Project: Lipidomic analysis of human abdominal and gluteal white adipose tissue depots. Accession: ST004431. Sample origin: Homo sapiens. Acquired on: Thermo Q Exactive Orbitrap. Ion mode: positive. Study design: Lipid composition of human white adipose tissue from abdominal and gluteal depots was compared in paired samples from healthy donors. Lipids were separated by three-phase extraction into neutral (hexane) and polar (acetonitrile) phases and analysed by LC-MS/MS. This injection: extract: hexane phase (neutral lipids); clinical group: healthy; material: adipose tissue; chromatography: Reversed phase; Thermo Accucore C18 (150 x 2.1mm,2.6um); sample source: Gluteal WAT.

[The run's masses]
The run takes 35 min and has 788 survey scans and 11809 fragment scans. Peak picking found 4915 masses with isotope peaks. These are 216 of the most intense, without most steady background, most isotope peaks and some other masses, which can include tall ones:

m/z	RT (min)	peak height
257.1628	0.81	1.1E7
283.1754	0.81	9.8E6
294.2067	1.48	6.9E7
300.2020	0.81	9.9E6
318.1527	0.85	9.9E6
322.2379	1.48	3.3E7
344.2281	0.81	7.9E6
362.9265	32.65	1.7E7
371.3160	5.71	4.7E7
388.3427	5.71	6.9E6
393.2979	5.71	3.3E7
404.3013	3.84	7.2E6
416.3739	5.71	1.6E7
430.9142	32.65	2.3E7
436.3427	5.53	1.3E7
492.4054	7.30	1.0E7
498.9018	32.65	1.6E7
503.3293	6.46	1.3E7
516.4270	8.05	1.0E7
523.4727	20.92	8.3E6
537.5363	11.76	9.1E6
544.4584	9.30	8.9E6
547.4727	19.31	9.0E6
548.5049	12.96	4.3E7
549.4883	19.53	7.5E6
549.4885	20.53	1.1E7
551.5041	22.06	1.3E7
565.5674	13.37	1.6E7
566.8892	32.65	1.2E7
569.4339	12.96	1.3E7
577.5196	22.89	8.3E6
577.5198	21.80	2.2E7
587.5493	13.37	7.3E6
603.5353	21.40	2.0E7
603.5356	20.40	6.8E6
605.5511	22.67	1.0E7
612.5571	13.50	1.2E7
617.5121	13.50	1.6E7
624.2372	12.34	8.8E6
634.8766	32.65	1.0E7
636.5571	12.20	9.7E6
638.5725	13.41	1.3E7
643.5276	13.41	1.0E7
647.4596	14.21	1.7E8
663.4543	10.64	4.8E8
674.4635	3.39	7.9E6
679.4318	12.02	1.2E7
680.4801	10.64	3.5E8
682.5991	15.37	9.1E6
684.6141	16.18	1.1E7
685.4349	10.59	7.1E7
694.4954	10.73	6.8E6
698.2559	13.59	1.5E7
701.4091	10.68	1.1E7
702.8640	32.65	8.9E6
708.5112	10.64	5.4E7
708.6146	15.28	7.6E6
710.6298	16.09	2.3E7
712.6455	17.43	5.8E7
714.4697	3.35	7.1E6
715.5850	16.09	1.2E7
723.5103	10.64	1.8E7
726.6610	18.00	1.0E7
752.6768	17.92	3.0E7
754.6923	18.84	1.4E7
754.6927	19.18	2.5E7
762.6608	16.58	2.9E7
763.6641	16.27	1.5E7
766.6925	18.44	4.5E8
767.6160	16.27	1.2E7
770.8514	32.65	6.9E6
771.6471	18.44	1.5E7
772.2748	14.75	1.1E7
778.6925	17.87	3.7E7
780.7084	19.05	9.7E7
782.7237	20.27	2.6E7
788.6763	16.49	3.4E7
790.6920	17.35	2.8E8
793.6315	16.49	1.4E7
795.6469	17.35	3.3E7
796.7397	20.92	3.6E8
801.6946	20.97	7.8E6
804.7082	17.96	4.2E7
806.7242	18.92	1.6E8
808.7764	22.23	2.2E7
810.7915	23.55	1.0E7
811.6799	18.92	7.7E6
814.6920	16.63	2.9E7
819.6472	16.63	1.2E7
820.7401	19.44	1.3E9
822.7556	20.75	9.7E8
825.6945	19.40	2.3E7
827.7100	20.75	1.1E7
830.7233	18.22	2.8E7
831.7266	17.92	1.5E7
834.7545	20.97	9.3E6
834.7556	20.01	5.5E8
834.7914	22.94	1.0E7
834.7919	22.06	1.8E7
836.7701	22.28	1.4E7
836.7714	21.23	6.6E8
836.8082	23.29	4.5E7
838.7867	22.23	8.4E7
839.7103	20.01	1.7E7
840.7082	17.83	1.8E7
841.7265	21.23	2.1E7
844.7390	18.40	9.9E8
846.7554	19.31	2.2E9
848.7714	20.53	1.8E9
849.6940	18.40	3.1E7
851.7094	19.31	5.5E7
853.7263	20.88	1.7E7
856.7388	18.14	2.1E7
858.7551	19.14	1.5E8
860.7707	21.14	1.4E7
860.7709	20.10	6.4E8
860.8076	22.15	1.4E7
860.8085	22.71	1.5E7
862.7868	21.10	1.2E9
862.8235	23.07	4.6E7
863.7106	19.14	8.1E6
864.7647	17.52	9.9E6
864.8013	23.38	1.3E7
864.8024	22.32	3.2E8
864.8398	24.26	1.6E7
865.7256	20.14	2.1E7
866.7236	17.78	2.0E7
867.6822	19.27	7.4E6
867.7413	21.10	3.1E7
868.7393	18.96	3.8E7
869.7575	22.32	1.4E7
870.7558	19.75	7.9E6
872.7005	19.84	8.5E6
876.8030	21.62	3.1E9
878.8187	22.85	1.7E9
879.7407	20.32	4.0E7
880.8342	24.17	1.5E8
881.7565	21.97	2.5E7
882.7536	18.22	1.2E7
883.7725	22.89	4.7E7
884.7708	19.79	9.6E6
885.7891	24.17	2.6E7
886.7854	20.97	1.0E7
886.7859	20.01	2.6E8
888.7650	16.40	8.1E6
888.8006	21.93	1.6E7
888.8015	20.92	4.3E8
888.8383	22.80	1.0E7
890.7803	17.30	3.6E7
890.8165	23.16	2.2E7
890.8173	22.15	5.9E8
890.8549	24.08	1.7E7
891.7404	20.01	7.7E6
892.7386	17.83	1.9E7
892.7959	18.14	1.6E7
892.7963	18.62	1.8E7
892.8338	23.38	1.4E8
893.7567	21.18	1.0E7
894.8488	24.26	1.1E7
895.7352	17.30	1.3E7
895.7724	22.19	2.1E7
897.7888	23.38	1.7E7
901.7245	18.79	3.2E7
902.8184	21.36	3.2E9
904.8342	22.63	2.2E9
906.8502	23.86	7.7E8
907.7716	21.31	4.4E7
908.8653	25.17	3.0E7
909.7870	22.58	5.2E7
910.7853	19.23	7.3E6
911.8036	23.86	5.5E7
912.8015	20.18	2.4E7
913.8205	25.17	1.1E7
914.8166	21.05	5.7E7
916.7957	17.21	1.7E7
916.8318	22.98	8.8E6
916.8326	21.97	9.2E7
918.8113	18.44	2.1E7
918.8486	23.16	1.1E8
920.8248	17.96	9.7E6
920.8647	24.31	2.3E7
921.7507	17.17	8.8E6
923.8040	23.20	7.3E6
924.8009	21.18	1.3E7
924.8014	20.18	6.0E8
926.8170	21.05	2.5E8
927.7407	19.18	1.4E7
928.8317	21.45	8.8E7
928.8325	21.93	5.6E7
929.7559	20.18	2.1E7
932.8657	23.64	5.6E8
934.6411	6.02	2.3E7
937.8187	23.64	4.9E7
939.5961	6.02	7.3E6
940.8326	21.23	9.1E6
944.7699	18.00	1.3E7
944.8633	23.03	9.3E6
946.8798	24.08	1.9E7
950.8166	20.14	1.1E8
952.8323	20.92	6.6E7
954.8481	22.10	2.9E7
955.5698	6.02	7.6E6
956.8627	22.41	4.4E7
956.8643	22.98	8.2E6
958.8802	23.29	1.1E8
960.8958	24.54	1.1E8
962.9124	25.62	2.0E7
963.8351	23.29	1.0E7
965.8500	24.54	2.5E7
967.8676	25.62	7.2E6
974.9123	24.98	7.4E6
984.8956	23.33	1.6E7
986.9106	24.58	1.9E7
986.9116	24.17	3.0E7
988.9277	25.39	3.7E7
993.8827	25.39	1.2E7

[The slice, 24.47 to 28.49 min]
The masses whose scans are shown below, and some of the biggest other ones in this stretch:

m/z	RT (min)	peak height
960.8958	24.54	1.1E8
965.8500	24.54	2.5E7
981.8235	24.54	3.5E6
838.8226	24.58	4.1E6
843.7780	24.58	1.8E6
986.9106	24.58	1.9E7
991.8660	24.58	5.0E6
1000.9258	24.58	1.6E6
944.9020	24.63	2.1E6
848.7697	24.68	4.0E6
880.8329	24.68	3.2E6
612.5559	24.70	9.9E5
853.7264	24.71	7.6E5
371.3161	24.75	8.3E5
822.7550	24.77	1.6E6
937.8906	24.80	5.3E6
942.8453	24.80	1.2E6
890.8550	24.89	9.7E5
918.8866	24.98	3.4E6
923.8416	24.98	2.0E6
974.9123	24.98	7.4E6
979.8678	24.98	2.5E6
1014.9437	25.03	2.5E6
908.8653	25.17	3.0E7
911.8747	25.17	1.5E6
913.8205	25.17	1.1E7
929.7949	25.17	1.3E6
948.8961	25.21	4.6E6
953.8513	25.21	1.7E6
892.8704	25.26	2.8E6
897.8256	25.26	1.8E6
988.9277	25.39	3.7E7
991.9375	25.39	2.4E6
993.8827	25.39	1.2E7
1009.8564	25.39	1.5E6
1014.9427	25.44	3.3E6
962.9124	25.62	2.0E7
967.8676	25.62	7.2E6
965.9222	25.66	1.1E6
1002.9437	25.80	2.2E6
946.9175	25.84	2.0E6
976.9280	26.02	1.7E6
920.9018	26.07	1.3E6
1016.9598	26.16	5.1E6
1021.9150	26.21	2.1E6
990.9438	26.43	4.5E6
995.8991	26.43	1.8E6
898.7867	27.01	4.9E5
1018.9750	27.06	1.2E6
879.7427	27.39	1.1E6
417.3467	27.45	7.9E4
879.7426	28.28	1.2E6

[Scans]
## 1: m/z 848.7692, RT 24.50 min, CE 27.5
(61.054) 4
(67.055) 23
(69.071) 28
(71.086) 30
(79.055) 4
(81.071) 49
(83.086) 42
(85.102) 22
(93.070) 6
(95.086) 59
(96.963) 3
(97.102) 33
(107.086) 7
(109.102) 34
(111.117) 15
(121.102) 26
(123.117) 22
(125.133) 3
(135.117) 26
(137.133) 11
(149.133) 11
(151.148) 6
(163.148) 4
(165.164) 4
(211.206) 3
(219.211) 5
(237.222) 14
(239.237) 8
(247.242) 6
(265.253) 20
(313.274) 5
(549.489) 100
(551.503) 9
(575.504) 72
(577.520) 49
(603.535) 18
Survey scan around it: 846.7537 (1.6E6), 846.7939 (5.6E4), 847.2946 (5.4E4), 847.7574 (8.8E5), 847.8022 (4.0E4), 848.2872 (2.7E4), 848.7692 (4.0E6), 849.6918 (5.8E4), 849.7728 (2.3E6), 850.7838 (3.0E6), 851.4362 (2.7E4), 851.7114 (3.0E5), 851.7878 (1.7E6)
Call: Lipid: TG 50:2 (C53H98O6, [M+NH4]+). Sum composition; the individual chains are not resolved.
Peaks: 67.055 C5H7+; 69.071 C5H9+; 71.086 C5H11+; 79.055 C6H7+; 81.071 C6H9+; 83.086 C6H11+; 85.102 C6H13+; 93.070 C7H9+; 95.086 C7H11+; 97.102 C7H13+; 107.086 C8H11+; 109.102 C8H13+; 111.117 C8H15+; 137.133 C10H17+; 151.148 C11H19+; 163.148 C12H19+; 165.164 C12H21+; 219.211 C16H27+; 237.222 C16H29O+; 239.237 C16H31O+; 247.242 C18H31+; 265.253 C18H33O+; 549.489 C35H65O4+; 575.504 C37H67O4+; 577.520 C37H69O4+

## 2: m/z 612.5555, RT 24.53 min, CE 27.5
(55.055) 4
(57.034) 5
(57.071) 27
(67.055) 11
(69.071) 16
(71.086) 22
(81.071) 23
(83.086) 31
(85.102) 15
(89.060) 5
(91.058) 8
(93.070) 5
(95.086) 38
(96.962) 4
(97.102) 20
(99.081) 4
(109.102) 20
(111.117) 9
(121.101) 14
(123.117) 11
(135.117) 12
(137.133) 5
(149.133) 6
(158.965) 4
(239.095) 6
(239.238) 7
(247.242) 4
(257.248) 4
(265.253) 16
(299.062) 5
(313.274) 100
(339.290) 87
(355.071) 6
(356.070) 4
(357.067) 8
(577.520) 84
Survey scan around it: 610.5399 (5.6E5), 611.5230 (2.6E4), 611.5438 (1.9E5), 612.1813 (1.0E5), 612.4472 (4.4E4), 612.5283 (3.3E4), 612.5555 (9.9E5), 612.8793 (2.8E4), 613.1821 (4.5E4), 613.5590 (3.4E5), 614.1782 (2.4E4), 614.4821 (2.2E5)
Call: The fragments point to diacylglycerol: DG 16:0_18:1, C37H70O5, [M+NH4]+.
Peaks: 57.034 C3H5O+; 57.071 C4H9+; 67.055 C5H7+; 69.071 C5H9+; 71.086 C5H11+; 81.071 C6H9+; 83.086 C6H11+; 85.102 C6H13+; 93.070 C7H9+; 95.086 C7H11+; 97.102 C7H13+; 109.102 C8H13+; 111.117 C8H15+; 137.133 C10H17+; 239.238 C16H31O+; 247.242 C18H31+; 257.248 C16H33O2+; 265.253 C18H33O+; 313.274 C19H37O3+; 339.290 C21H39O3+; 577.520 C37H69O4+ loss of H2O + NH3

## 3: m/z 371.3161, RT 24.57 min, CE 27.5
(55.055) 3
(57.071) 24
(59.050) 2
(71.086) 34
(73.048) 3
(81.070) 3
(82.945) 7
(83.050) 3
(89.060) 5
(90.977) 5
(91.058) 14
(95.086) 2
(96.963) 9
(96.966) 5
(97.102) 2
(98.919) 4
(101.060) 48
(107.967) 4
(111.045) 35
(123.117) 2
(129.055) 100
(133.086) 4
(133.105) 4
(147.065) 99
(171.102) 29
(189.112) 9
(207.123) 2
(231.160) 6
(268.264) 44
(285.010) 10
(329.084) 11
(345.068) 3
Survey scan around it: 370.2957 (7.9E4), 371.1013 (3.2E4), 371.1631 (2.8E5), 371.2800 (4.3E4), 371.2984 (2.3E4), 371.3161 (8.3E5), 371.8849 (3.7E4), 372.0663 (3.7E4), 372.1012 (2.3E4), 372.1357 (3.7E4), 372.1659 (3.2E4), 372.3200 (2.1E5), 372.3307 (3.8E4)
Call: Tentative: Di(2-ethylhexyl) adipate (C22H42O4, [M+H]+), CCCCC(CC)COC(=O)CCCCC(=O)OCC(CC)CCCC, or a close isomer. Belongs to Fatty Acyls.
Peaks: 55.055 C4H7+; 57.071 C4H9+; 71.086 C5H11+; 101.060 C5H9O2+; 111.045 C6H7O2+; 129.055 C6H9O3+; 147.065 C6H11O4+

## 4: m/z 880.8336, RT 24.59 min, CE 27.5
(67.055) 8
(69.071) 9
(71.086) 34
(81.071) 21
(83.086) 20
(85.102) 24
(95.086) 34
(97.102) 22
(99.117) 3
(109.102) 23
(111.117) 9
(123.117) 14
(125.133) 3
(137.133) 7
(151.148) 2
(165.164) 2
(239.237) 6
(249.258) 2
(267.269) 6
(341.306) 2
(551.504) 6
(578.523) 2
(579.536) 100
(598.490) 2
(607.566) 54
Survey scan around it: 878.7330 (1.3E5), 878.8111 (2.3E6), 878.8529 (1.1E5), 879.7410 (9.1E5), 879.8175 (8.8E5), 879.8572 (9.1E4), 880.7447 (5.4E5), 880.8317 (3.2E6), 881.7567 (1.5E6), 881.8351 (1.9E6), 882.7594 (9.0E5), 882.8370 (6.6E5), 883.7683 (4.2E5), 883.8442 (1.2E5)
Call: [M+NH4]+ of TG 52:0, C55H106O6 (rule-based lipid annotation).
Peaks: 67.055 C5H7+; 69.071 C5H9+; 71.086 C5H11+; 81.071 C6H9+; 83.086 C6H11+; 85.102 C6H13+; 95.086 C7H11+; 97.102 C7H13+; 109.102 C8H13+; 111.117 C8H15+; 137.133 C10H17+; 239.237 C16H31O+; 267.269 C18H35O+; 551.504 C35H67O4+; 579.536 C37H71O4+; 607.566 C39H75O4+

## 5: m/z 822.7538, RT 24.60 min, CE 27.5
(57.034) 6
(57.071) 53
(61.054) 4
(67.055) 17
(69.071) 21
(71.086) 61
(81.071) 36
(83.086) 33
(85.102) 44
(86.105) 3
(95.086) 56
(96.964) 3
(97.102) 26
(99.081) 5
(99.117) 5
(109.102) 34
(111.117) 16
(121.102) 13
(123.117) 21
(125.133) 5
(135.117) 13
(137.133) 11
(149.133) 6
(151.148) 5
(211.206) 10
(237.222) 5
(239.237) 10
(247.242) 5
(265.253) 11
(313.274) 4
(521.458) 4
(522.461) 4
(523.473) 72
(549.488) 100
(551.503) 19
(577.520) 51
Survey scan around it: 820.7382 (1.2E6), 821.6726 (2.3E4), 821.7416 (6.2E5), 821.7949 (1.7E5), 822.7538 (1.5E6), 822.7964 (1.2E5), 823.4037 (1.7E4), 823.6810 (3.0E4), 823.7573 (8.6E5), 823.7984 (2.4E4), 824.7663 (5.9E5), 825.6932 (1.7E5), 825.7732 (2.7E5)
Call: triacylglycerol; TG 48:1; C51H96O6; [M+NH4]+.
Peaks: 57.034 C3H5O+; 57.071 C4H9+; 67.055 C5H7+; 69.071 C5H9+; 71.086 C5H11+; 81.071 C6H9+; 83.086 C6H11+; 85.102 C6H13+; 95.086 C7H11+; 97.102 C7H13+; 99.081 C6H11O+; 99.117 C7H15+; 109.102 C8H13+; 111.117 C8H15+; 125.133 C9H17+; 137.133 C10H17+; 151.148 C11H19+; 211.206 C14H27O+; 237.222 C16H29O+; 239.237 C16H31O+; 265.253 C18H33O+; 521.458 C33H61O4+; 523.473 C33H63O4+; 549.488 C35H65O4+; 577.520 C37H69O4+

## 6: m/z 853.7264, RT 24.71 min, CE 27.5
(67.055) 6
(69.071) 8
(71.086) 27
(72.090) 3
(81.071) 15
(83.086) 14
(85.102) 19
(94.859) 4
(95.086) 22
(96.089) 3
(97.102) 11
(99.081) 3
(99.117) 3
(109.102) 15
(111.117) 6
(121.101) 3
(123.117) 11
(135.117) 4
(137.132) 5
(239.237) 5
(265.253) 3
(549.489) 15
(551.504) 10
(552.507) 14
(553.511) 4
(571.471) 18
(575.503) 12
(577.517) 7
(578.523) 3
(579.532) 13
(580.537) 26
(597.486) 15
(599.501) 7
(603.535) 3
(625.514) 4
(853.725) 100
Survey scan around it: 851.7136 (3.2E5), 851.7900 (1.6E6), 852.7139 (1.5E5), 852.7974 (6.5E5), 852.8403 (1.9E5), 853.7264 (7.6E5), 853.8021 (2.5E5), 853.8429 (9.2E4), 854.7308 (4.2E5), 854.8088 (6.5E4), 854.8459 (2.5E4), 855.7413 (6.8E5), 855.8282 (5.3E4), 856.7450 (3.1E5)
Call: Likely formula C53H98O6 ([M+Na]+, ion C53H98NaO6+). Class: Glycerolipids.
Peaks: 67.055 C5H7+; 69.071 C5H9+; 71.086 C5H11+; 81.071 C6H9+; 83.086 C6H11+; 85.102 C6H13+; 95.086 C7H11+; 97.102 C7H13+; 99.081 C6H11O+; 99.117 C7H15+; 109.102 C8H13+; 111.117 C8H15+; 137.132 C10H17+; 239.237 C16H31O+; 265.253 C18H33O+; 551.504 C33H68NaO4+; 571.471 C35H64NaO4+; 575.503 C35H68NaO4+; 577.517 C35H70NaO4+; 597.486 C37H66NaO4+; 853.725 C53H98NaO6+ (precursor)

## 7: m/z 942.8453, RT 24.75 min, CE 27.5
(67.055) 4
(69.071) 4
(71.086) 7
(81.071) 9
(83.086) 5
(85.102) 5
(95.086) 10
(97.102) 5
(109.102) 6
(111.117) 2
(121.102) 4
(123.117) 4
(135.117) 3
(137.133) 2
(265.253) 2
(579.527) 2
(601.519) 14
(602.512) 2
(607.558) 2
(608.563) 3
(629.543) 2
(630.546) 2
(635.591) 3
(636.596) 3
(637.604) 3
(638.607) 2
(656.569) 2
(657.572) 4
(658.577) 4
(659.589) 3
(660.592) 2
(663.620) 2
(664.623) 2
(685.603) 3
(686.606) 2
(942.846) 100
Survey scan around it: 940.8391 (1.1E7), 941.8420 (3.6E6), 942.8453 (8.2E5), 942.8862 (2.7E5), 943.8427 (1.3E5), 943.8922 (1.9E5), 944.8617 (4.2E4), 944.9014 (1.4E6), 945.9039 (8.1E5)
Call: Ion formula C58H113NNaO6+; adduct and structure open. This ion alone may not settle the call.
Peaks: 67.055 C5H7+; 69.071 C5H9+; 71.086 C5H11+; 81.071 C6H9+; 83.086 C6H11+; 85.102 C6H13+; 95.086 C7H11+; 97.102 C7H13+; 109.102 C8H13+; 111.117 C8H15+; 137.133 C10H17+; 265.253 C18H33O+; 601.519 C37H70NaO4+; 630.546 C38H73NNaO4+; 636.596 C40H78NO4+; 658.577 C40H77NNaO4+; 660.592 C40H79NNaO4+; 664.623 C40H83NNaO4+; 686.606 C42H81NNaO4+; 942.846 C58H113NNaO6+ (precursor)

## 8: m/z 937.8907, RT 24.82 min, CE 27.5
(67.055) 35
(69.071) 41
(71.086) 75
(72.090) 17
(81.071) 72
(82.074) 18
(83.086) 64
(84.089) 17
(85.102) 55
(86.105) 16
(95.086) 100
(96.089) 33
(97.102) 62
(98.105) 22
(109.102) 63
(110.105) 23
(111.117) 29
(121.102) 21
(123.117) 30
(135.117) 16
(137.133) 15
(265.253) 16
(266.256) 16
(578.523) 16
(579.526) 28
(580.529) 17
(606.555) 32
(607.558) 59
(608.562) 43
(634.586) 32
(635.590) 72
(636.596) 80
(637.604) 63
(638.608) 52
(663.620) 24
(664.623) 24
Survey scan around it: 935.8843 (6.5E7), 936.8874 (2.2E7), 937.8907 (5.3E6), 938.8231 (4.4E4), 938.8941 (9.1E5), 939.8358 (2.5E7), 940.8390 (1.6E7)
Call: Ion formula C58H117N2O6+; adduct and structure open. This ion alone may not settle the call.
Peaks: 67.055 C5H7+; 69.071 C5H9+; 71.086 C5H11+; 81.071 C6H9+; 83.086 C6H11+; 85.102 C6H13+; 95.086 C7H11+; 97.102 C7H13+; 109.102 C8H13+; 111.117 C8H15+; 137.133 C10H17+; 265.253 C18H33O+; 608.562 C38H74NO4+; 636.596 C40H78NO4+

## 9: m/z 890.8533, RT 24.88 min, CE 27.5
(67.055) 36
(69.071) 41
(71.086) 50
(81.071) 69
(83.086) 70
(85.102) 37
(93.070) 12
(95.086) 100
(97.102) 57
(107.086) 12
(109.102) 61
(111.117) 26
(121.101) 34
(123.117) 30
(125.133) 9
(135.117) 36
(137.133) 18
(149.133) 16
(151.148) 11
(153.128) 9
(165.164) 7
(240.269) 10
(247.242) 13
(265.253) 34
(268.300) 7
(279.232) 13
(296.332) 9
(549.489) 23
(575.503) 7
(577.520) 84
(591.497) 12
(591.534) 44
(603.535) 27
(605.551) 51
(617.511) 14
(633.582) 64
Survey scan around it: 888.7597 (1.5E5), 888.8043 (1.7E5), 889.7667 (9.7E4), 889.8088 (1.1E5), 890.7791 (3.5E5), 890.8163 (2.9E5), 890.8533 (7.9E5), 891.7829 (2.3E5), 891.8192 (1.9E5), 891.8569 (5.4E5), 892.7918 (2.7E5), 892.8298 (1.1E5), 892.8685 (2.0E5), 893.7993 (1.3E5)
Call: Ion formula C57H112NO5+; adduct and structure open. This ion alone may not settle the call.
Peaks: 67.055 C5H7+; 69.071 C5H9+; 71.086 C5H11+; 81.071 C6H9+; 83.086 C6H11+; 85.102 C6H13+; 93.070 C7H9+; 95.086 C7H11+; 97.102 C7H13+; 107.086 C8H11+; 109.102 C8H13+; 111.117 C8H15+; 125.133 C9H17+; 137.133 C10H17+; 151.148 C11H19+; 153.128 C10H17O+; 165.164 C12H21+; 240.269 C16H34N+; 247.242 C18H31+; 265.253 C18H33O+; 296.332 C20H42N+; 549.489 C35H65O4+; 577.520 C37H69O4+; 633.582 C41H77O4+

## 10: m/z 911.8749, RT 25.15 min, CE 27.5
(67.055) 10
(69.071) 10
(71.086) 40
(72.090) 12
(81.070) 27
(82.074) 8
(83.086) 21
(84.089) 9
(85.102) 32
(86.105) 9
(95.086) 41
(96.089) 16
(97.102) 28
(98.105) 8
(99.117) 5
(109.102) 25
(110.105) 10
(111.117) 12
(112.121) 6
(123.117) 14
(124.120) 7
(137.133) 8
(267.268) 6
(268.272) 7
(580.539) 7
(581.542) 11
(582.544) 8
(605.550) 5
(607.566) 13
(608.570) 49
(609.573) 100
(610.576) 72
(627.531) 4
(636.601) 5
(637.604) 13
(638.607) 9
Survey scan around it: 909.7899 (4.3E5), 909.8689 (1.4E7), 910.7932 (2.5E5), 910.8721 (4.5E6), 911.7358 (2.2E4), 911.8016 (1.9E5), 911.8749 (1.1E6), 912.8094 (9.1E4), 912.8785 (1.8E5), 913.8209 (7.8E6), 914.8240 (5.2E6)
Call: Ion formula C56H115N2O6+; adduct and structure open. This ion alone may not settle the call.
Peaks: 67.055 C5H7+; 69.071 C5H9+; 71.086 C5H11+; 81.070 C6H9+; 83.086 C6H11+; 85.102 C6H13+; 95.086 C7H11+; 97.102 C7H13+; 99.117 C7H15+; 109.102 C8H13+; 111.117 C8H15+; 137.133 C10H17+; 267.268 C18H35O+; 605.550 C34H73N2O6+

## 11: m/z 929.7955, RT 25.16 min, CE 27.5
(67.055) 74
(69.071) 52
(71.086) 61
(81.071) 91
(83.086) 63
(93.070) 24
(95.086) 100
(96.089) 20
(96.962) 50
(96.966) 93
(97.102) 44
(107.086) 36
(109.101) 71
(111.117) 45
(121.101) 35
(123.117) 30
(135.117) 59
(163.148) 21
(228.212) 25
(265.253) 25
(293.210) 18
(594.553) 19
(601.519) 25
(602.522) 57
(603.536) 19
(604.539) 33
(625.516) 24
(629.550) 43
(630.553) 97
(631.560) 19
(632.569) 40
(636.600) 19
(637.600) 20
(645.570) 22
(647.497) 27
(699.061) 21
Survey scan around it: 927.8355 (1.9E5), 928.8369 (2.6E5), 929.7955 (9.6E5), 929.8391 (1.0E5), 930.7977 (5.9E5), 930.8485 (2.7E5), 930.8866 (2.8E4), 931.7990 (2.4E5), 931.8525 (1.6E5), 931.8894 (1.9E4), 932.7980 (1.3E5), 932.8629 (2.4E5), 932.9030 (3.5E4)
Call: Tentative composition C57H110KO6+.
Peaks: 67.055 C5H7+; 69.071 C5H9+; 71.086 C5H11+; 81.071 C6H9+; 83.086 C6H11+; 93.070 C7H9+; 95.086 C7H11+; 97.102 C7H13+; 107.086 C8H11+; 109.101 C8H13+; 111.117 C8H15+; 163.148 C12H19+; 265.253 C18H33O+; 603.536 C39H71O4+

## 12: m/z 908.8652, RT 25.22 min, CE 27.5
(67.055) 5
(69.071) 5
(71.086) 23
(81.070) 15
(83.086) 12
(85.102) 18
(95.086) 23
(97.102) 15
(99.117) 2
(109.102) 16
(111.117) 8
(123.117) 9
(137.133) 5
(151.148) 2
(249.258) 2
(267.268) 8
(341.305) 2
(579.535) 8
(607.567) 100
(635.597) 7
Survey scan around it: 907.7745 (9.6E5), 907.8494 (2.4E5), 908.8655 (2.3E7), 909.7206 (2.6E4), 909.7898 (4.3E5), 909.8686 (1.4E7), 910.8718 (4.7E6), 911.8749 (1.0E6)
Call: Appears at about the same time as scan 11, and the two masses fit one molecule, C57H110O6, as [M+K]+ there and [M+NH4]+ here. Level 3: TG 54:0 | C57H110O6 | [M+NH4]+. Only the total of carbons and double bonds is known.
Peaks: 67.055 C5H7+; 69.071 C5H9+; 71.086 C5H11+; 81.070 C6H9+; 83.086 C6H11+; 85.102 C6H13+; 95.086 C7H11+; 97.102 C7H13+; 109.102 C8H13+; 111.117 C8H15+; 137.133 C10H17+; 579.535 C37H71O4+; 607.567 C39H75O4+

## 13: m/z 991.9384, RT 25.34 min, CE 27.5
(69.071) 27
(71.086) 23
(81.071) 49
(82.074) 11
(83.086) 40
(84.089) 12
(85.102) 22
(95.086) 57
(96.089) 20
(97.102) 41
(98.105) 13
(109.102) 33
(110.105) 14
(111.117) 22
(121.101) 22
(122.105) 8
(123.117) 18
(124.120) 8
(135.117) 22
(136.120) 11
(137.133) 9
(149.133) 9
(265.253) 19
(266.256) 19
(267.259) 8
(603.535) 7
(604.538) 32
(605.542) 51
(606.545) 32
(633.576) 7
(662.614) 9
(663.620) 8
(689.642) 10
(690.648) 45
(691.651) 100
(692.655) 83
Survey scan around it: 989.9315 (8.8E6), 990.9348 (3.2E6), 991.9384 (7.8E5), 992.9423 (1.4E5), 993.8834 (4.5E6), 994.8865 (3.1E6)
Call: Ion formula C62H123N2O6+; adduct and structure open. This ion alone may not settle the call.
Peaks: 69.071 C5H9+; 71.086 C5H11+; 81.071 C6H9+; 83.086 C6H11+; 85.102 C6H13+; 95.086 C7H11+; 97.102 C7H13+; 109.102 C8H13+; 111.117 C8H15+; 137.133 C10H17+; 603.535 C34H71N2O6+; 605.542 C38H71NO4+•; 689.642 C40H85N2O6+

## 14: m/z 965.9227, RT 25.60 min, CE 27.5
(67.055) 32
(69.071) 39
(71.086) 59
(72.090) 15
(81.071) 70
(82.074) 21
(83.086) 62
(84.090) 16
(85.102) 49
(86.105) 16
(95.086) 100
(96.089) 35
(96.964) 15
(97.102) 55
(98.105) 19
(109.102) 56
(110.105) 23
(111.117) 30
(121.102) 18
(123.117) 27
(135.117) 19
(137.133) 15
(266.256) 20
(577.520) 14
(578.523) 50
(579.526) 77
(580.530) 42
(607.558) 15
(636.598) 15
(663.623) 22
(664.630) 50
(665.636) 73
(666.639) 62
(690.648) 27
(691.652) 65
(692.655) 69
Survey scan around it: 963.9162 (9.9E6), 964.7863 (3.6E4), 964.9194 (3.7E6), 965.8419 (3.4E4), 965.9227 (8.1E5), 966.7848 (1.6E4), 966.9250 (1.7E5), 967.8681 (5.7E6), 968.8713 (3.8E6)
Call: Ion formula C60H121N2O6+; adduct and structure open. This ion alone may not settle the call.
Peaks: 67.055 C5H7+; 69.071 C5H9+; 71.086 C5H11+; 81.071 C6H9+; 83.086 C6H11+; 85.102 C6H13+; 95.086 C7H11+; 97.102 C7H13+; 109.102 C8H13+; 111.117 C8H15+; 137.133 C10H17+

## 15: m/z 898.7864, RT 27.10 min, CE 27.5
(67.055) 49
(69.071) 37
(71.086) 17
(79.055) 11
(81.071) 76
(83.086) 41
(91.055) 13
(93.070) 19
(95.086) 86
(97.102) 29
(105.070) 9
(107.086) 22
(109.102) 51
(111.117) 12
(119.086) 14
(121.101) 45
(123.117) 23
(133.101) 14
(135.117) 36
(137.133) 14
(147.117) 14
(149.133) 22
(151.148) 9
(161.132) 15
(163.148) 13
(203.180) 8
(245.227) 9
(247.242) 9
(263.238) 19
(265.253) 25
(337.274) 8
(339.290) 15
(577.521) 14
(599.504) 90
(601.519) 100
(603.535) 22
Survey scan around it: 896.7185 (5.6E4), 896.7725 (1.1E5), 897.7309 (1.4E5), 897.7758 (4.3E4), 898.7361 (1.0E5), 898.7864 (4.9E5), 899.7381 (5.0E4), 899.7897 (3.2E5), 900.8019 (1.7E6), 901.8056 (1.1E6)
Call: Ion formula C57H104NO6+; adduct and structure open. Class: Glycerolipids.
Peaks: 67.055 C5H7+; 69.071 C5H9+; 71.086 C5H11+; 79.055 C6H7+; 81.071 C6H9+; 83.086 C6H11+; 91.055 C7H7+; 93.070 C7H9+; 95.086 C7H11+; 97.102 C7H13+; 105.070 C8H9+; 107.086 C8H11+; 109.102 C8H13+; 111.117 C8H15+; 119.086 C9H11+; 133.101 C10H13+; 137.133 C10H17+; 147.117 C11H15+; 151.148 C11H19+; 161.132 C12H17+; 163.148 C12H19+; 203.180 C15H23+; 245.227 C18H29+; 247.242 C18H31+; 263.238 C18H31O+; 265.253 C18H33O+; 339.290 C21H39O3+; 577.521 C37H69O4+; 599.504 C39H67O4+

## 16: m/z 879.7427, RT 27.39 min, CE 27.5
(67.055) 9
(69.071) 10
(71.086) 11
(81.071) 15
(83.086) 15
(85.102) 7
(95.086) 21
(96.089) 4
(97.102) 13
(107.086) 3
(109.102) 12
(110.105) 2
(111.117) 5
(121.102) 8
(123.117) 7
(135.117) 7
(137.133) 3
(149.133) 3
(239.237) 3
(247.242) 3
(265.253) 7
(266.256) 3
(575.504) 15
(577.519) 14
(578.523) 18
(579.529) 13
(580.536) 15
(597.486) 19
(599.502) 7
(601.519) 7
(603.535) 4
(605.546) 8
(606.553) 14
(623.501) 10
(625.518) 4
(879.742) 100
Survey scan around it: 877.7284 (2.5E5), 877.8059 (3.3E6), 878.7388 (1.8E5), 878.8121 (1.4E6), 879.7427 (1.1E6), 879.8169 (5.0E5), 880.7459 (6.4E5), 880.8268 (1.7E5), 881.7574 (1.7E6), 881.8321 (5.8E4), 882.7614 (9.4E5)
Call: Likely formula C55H100O6 ([M+Na]+, ion C55H100NaO6+). Class: Glycerolipids.
Peaks: 67.055 C5H7+; 69.071 C5H9+; 71.086 C5H11+; 81.071 C6H9+; 83.086 C6H11+; 85.102 C6H13+; 95.086 C7H11+; 97.102 C7H13+; 107.086 C8H11+; 109.102 C8H13+; 111.117 C8H15+; 137.133 C10H17+; 239.237 C16H31O+; 247.242 C18H31+; 265.253 C18H33O+; 577.519 C35H70NaO4+; 597.486 C37H66NaO4+; 599.502 C37H68NaO4+; 603.535 C37H72NaO4+; 625.518 C39H70NaO4+; 879.742 C55H100NaO6+ (precursor)

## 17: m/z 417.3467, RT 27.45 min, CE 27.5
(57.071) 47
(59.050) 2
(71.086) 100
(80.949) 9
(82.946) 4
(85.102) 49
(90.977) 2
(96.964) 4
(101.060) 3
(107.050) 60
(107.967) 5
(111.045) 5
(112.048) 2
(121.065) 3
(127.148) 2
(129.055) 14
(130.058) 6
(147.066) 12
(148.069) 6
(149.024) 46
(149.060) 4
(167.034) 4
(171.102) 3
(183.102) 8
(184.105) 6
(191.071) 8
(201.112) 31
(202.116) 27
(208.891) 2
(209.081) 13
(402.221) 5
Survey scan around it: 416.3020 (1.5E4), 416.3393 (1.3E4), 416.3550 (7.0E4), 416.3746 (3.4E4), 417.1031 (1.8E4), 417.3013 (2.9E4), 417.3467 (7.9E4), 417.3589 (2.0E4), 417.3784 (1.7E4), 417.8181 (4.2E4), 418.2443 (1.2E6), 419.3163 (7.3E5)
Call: Tentative composition C24H46N2NaO2+. This ion alone may not settle the call. The spectrum may be mixed.
Peaks: 57.071 C4H9+; 71.086 C5H11+; 85.102 C6H13+; 107.050 C7H7O+; 111.045 C6H7O2+; 149.060 C9H9O2+

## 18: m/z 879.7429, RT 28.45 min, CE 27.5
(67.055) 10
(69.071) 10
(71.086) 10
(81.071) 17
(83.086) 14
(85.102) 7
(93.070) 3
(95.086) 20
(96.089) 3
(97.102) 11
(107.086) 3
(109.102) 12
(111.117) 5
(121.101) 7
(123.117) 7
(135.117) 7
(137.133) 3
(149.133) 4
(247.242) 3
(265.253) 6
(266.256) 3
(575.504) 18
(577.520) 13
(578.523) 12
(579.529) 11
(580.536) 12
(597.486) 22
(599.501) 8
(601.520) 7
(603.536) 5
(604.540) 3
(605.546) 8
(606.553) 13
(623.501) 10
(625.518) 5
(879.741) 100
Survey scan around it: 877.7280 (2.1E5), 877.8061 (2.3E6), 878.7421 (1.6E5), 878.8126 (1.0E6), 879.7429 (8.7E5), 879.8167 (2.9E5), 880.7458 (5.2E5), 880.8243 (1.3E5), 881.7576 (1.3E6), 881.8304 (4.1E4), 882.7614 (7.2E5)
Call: Likely formula C55H100O6 ([M+Na]+, ion C55H100NaO6+). Class: Glycerolipids.
Peaks: 67.055 C5H7+; 69.071 C5H9+; 71.086 C5H11+; 81.071 C6H9+; 83.086 C6H11+; 85.102 C6H13+; 93.070 C7H9+; 95.086 C7H11+; 97.102 C7H13+; 107.086 C8H11+; 109.102 C8H13+; 111.117 C8H15+; 137.133 C10H17+; 265.253 C18H33O+; 597.486 C37H66NaO4+; 625.518 C39H70NaO4+; 879.741 C55H100NaO6+ (precursor)

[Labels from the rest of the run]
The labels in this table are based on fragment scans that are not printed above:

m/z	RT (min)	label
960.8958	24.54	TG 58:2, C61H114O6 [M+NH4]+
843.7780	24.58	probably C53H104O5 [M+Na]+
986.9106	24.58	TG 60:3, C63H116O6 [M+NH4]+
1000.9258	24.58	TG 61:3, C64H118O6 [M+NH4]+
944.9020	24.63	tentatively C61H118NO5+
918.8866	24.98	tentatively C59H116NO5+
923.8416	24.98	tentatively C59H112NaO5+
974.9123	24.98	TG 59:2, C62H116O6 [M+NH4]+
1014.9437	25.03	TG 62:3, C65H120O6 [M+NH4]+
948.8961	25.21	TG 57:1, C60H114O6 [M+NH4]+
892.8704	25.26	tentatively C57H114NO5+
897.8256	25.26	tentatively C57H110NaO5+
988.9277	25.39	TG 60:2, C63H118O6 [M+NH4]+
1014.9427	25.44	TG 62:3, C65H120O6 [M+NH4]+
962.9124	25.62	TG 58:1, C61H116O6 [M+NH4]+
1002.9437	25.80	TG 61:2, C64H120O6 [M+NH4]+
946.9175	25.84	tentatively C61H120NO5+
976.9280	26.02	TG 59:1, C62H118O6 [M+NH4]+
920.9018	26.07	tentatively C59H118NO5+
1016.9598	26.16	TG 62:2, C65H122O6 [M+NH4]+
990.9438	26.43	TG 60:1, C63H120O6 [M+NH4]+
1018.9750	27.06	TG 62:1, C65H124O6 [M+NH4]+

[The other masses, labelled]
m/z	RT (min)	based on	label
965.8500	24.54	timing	probably [M+Na]+ of the molecule that gives 960.8958 (TG 58:2)
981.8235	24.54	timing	probably [M+K]+ of the molecule that gives 960.8958 (TG 58:2)
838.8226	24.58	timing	probably [M+NH4]+ of the molecule that gives 843.7780 (C53H104O5)
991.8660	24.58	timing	probably [M+Na]+ of the molecule that gives 986.9106 (TG 60:3)
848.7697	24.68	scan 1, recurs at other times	TG 50:2, C53H98O6 [M+NH4]+ (perhaps background, or a peak's tail)
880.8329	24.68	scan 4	TG 52:0, C55H106O6 [M+NH4]+
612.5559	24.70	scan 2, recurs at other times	DG 16:0_18:1, C37H70O5 [M+NH4]+ (perhaps background, or a peak's tail)
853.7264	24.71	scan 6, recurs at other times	probably C53H98O6 [M+Na]+ (perhaps background, or a peak's tail)
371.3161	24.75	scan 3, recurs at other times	tentatively Di(2-ethylhexyl) adipate or an isomer, C22H42O4 [M+H]+, usually a lab contaminant (perhaps background, or a peak's tail)
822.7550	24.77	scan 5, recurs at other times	TG 48:1, C51H96O6 [M+NH4]+ (perhaps background, or a peak's tail)
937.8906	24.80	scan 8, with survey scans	probably an isotope peak of 934.8811, and not the ion that its scan alone suggests
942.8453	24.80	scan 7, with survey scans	probably an isotope peak of 939.8356, and not the ion that its scan alone suggests
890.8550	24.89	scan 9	probably C57H112NO5+
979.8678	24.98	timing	probably [M+Na]+ of the molecule that gives 974.9123 (TG 59:2)
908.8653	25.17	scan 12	TG 54:0, C57H110O6 [M+NH4]+
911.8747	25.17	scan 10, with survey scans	probably an isotope peak of 908.8653, and not the ion that its scan alone suggests
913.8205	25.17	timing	probably [M+Na]+ of the molecule that gives 908.8653 (TG 54:0)
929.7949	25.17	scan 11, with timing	probably [M+K]+ of the molecule that gives 908.8653 (TG 54:0)
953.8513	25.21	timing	probably [M+Na]+ of the molecule that gives 948.8961 (TG 57:1)
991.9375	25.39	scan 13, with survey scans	probably an isotope peak of 988.9277, and not the ion that its scan alone suggests
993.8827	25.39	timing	probably [M+Na]+ of the molecule that gives 988.9277 (TG 60:2)
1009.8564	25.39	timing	probably [M+K]+ of the molecule that gives 988.9277 (TG 60:2)
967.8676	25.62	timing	probably [M+Na]+ of the molecule that gives 962.9124 (TG 58:1)
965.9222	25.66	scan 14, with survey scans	probably an isotope peak of 962.9124, and not the ion that its scan alone suggests
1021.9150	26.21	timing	probably [M+Na]+ of the molecule that gives 1016.9598 (TG 62:2)
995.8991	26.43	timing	probably [M+Na]+ of the molecule that gives 990.9438 (TG 60:1)
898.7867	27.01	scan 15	C57H104NO6+
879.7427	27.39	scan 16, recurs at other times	probably C55H100O6 [M+Na]+ (perhaps background, or a peak's tail)
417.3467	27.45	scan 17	tentatively C24H46N2NaO2+ (the spectrum may be mixed)
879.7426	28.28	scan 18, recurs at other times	probably C55H100O6 [M+Na]+ (perhaps background, or a peak's tail)

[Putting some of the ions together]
- At 24.54 min, 3 masses probably come from one molecule, TG 58:2 (C61H114O6): 960.8958 [M+NH4]+, 965.8500 [M+Na]+ and 981.8235 [M+K]+.
- At 24.58 min, 2 masses probably come from one molecule, TG 60:3 (C63H116O6): 986.9106 [M+NH4]+ and 991.8660 [M+Na]+.
- At 24.58 min, 2 masses probably come from one molecule, C53H104O5: 843.7780 [M+Na]+ and 838.8226 [M+NH4]+.
- At 24.98 min, 2 masses probably come from one molecule, TG 59:2 (C62H116O6): 974.9123 [M+NH4]+ and 979.8678 [M+Na]+.
- At 25.17 min, 3 masses probably come from one molecule, TG 54:0 (C57H110O6): 908.8653 [M+NH4]+, 913.8205 [M+Na]+ and 929.7949 [M+K]+.
- At 25.21 min, 2 masses probably come from one molecule, TG 57:1 (C60H114O6): 948.8961 [M+NH4]+ and 953.8513 [M+Na]+.
- At 25.39 min, 3 masses probably come from one molecule, TG 60:2 (C63H118O6): 988.9277 [M+NH4]+, 993.8827 [M+Na]+ and 1009.8564 [M+K]+.
- At 25.62 min, 2 masses probably come from one molecule, TG 58:1 (C61H116O6): 962.9124 [M+NH4]+ and 967.8676 [M+Na]+.
- At 26.16 min, 2 masses probably come from one molecule, TG 62:2 (C65H122O6): 1016.9598 [M+NH4]+ and 1021.9150 [M+Na]+.
- At 26.43 min, 2 masses probably come from one molecule, TG 60:1 (C63H120O6): 990.9438 [M+NH4]+ and 995.8991 [M+Na]+.